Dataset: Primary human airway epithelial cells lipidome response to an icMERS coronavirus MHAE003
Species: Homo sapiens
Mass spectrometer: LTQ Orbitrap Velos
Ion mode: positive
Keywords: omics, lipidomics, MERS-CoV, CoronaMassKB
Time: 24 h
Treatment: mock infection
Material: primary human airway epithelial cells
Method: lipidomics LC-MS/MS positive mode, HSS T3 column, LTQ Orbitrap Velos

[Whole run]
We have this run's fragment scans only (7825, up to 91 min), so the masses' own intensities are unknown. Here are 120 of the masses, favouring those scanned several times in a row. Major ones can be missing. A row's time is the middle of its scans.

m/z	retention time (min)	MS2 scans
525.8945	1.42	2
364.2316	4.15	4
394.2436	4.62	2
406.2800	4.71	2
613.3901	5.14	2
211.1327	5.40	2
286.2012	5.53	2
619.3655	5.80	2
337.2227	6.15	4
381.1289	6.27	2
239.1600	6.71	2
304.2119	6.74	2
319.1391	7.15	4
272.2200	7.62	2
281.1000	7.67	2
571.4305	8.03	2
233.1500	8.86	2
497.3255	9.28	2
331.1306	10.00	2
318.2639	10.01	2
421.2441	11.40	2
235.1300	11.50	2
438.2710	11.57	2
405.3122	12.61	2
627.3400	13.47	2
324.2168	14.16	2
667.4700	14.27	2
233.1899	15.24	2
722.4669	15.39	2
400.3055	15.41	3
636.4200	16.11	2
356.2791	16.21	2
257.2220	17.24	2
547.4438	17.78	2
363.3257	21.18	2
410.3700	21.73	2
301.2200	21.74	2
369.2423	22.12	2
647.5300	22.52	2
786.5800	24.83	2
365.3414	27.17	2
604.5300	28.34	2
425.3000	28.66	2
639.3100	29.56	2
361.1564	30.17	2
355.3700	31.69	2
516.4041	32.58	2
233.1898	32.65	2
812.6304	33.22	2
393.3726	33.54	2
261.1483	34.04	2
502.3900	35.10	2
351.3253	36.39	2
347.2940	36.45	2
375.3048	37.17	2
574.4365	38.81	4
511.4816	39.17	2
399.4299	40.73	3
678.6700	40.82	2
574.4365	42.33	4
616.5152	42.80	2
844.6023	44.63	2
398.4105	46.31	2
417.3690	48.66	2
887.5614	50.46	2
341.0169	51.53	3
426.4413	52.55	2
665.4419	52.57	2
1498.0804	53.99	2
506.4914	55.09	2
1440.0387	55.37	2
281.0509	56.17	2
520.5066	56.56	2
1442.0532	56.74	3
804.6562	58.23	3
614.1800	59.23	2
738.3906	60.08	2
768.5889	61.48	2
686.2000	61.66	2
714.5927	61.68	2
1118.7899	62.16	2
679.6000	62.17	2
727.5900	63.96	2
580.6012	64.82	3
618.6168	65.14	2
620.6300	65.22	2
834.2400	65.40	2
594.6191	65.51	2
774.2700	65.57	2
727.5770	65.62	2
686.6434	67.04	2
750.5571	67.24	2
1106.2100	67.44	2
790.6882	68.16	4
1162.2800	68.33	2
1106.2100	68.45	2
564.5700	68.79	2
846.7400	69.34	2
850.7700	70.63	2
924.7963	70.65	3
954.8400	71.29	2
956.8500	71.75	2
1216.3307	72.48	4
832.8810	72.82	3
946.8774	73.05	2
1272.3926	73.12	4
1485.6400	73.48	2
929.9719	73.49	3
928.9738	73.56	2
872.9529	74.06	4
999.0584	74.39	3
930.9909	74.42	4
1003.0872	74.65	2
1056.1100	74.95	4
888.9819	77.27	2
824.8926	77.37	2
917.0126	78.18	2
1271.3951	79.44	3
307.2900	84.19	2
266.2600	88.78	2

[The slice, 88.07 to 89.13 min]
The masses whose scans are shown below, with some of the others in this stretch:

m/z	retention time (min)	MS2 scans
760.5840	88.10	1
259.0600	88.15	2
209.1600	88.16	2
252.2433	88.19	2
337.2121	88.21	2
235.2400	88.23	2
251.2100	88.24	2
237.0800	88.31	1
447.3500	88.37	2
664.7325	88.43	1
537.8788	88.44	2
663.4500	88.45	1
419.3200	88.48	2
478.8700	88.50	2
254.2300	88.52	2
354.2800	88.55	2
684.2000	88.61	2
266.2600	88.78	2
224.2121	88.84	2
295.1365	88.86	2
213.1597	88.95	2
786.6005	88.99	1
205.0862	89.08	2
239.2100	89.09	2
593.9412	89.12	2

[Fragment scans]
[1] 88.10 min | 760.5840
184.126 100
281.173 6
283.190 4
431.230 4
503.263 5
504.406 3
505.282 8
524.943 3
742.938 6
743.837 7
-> Composition C42H83NO8P+; not identified further. This scan alone may not settle the call.

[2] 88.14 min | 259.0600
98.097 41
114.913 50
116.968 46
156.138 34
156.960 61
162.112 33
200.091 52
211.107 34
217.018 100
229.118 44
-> Low-mass fragments fit 98.097 C6H12N+. No confident formula. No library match.

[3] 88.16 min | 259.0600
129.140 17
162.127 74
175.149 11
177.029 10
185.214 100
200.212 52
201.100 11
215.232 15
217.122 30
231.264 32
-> Ion formula probably C14H11O5+. This scan alone may not settle the call. Much of the strong signal is not assigned to this ion.

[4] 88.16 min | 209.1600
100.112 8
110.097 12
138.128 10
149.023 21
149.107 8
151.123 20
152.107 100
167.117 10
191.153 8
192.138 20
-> No confident formula. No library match.

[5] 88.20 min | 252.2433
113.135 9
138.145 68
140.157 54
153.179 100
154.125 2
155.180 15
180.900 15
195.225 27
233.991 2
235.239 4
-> Composition C15H30N3+; not identified further. This scan alone may not settle the call. Much of the strong signal is not assigned to this ion.

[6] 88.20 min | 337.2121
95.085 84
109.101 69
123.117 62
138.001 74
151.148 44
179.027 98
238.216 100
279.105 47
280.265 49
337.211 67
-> Low-mass fragments fit 151.148 C11H19+, 123.117 C9H15+, 109.101 C8H13+, 95.085 C7H11+. No confident formula. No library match.

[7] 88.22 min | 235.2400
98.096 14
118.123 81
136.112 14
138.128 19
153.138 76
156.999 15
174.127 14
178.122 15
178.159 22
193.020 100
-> Possibly a dimer of the ion at 118.123. No confident formula. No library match.

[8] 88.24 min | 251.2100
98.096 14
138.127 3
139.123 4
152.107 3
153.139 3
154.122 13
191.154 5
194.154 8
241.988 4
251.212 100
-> Candidate ion formulas, none certain: C15H27N2O+, score 0.78. The first would be C15H26N2O as [M+H]+. Under C15H27N2O+: peaks explained: 194.154 C12H20NO+, 191.154 C12H19N2+, 154.122 C9H16NO+, 153.139 C9H17N2+, 152.107 C9H14NO+, 139.123 C8H15N2+, 138.127 C9H16N+, 98.096 C6H12N+. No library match.

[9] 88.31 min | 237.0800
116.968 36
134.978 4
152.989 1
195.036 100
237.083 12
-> Likely inorganic or metal-containing ion. Estimated probability 0.93.

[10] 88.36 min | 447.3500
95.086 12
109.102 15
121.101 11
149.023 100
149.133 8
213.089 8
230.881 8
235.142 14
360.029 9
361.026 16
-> Low-mass fragments fit 149.133 C11H17+, 121.101 C9H13+, 109.102 C8H13+, 95.086 C7H11+. Candidate ion formulas, none certain: C25H51O4S+, score 0.10. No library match.

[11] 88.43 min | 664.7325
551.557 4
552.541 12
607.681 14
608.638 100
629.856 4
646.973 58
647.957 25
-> Likely inorganic or metal-containing ion. Estimated probability 0.80.

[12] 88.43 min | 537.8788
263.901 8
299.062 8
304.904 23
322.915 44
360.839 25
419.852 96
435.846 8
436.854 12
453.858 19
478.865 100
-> Likely inorganic or metal-containing ion. Estimated probability 0.80.

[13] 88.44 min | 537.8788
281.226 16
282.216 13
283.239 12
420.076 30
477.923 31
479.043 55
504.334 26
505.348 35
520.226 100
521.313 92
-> Likely inorganic or metal-containing ion. This scan alone may not settle the call. Estimated probability 0.78.

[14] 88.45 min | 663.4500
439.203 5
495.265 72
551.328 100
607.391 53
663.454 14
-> Likely Tris(2,4-di-tert-butylphenyl)phosphate, CC(C)(C)c1ccc(OP(=O)(Oc2ccc(C(C)(C)C)cc2C(C)(C)C)Oc2ccc(C(C)(C)C)cc2C(C)(C)C)c(C(C)(C)C)c1 (C42H63O4P, [M+H]+). Estimated probability 0.80. Likely class: Organic phosphoric acids and derivatives.
Ranked candidates for C42H63O4P [M+H]+:
  Tris(2,4-di-tert-butylphenyl)phosphate, CC(C)(C)c1ccc(OP(=O)(Oc2ccc(C(C)(C)C)cc2C(C)(C)C)Oc2ccc(C(C)(C)C)cc2C(C)(C)C)c(C(C)(C)C)c1, p=80%
  tris(3,5-ditert-butylphenyl) phosphate, CC(C)(C)c1cc(OP(=O)(Oc2cc(C(C)(C)C)cc(C(C)(C)C)c2)Oc2cc(C(C)(C)C)cc(C(C)(C)C)c2)cc(C(C)(C)C)c1, p=4%
  none of these, p=16%
Peak assignments:
  439.203 = C26H32O4P+
  495.265 = C30H40O4P+
  551.328 = C34H48O4P+
  607.391 = C38H56O4P+
  663.454 = C42H64O4P+ (precursor)

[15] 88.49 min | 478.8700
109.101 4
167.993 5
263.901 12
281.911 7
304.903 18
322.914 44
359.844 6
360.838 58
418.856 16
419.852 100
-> Likely inorganic or metal-containing ion. Estimated probability 0.80.

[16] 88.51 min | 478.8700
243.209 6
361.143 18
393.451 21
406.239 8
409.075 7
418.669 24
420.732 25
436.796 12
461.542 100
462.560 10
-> Likely inorganic or metal-containing ion. This scan alone may not settle the call. Estimated probability 0.78.

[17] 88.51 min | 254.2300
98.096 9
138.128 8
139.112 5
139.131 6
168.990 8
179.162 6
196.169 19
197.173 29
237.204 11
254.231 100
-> Ion formula probably C15H29N2O+. What was isolated is the M+1 isotope of that ion.

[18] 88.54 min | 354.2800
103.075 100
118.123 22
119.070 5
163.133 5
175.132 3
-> Low-mass fragments fit 163.133 C8H19O3+, 119.070 C5H11O3+, 118.123 C6H16NO+. No confident formula. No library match.

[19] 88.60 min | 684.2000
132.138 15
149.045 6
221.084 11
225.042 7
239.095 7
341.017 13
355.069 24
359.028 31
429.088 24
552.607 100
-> Likely siloxane background ion. Estimated probability 0.95.

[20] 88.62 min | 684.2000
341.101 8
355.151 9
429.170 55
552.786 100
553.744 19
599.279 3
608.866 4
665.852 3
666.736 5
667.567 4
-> Likely siloxane background ion. This scan alone may not settle the call. Estimated probability 0.93.

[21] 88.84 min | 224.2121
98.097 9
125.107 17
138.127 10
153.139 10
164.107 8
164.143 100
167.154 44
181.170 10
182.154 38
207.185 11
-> Likely formula C13H25N3 ([M+H]+, ion C13H26N3+). Estimated probability 0.87.
Ranked candidates for C13H25N3 [M+H]+:
  CC(C)C1N2CC3(C)CN1CC(C)(C2)C3N, p=11%
  none of these, p=89%
Peak assignments:
  98.097 = C6H12N+
  125.107 = C7H13N2+
  138.127 = C9H16N+
  153.139 = C9H17N2+
  164.143 = C11H18N+
  167.154 = C10H19N2+
  181.170 = C11H21N2+
  207.185 = C13H23N2+

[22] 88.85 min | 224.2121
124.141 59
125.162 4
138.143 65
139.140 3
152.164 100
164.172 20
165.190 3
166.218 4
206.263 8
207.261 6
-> Composition C13H26N3+; not identified further. This scan alone may not settle the call. Much of the strong signal is not assigned to this ion.

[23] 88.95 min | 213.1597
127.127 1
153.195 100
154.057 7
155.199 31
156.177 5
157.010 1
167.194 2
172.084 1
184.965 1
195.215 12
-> Composition C11H21N2O2+; not identified further. This scan alone may not settle the call. Much of the strong signal is not assigned to this ion.

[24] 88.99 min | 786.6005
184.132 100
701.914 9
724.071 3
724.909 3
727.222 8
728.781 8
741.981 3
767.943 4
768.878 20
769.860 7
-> Ion formula probably C44H85NO8P+. Estimated probability 0.68.
Peak assignments:
  184.132 = C10H18NO2+

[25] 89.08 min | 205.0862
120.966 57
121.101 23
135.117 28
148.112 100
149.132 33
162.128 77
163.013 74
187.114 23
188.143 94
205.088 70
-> Ion formula probably C12H13O3+. This spectrum alone may not be enough to confirm it.

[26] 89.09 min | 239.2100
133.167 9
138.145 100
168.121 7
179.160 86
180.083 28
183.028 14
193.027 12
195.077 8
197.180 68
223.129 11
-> Composition C14H27N2O+; not identified further. This scan alone may not settle the call. Much of the strong signal is not assigned to this ion.

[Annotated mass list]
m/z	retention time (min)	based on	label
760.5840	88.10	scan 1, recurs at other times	probably C42H83NO8P+ (perhaps background, or a peak's tail)
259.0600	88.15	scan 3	tentatively C14H11O5+ (the spectrum may be mixed)
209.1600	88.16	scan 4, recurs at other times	unlabelled (perhaps background, or a peak's tail)
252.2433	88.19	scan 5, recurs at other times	probably C15H30N3+ (the spectrum may be mixed) (perhaps background, or a peak's tail)
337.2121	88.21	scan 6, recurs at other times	unlabelled (perhaps background, or a peak's tail)
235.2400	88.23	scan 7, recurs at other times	unlabelled (perhaps background, or a peak's tail)
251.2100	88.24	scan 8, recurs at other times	unlabelled (perhaps background, or a peak's tail)
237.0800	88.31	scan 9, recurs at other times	probably an inorganic or metal-containing ion (perhaps background, or a peak's tail)
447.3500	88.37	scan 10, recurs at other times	unlabelled (perhaps background, or a peak's tail)
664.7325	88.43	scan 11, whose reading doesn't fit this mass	unlabelled
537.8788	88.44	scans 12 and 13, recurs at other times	probably an inorganic or metal-containing ion (perhaps background, or a peak's tail)
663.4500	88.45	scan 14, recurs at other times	likely Tris(2,4-di-tert-butylphenyl)phosphate, C42H63O4P [M+H]+, usually a lab contaminant (perhaps background, or a peak's tail)
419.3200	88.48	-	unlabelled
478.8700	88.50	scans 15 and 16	probably an inorganic or metal-containing ion
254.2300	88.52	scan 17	perhaps an isotope peak of C15H29N2O+
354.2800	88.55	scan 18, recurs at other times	unlabelled (perhaps background, or a peak's tail)
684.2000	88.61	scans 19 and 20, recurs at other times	probably a siloxane background ion (perhaps background, or a peak's tail)
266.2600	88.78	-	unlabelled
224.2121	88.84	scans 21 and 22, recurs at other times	probably C13H25N3 [M+H]+ (perhaps background, or a peak's tail)
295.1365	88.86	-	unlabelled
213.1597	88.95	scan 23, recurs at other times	probably C11H21N2O2+ (the spectrum may be mixed) (perhaps background, or a peak's tail)
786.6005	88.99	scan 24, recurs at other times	tentatively C44H85NO8P+ (perhaps background, or a peak's tail)
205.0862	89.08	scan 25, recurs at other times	tentatively C12H13O3+ (perhaps background, or a peak's tail)
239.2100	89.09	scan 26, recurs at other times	probably C14H27N2O+ (the spectrum may be mixed) (perhaps background, or a peak's tail)
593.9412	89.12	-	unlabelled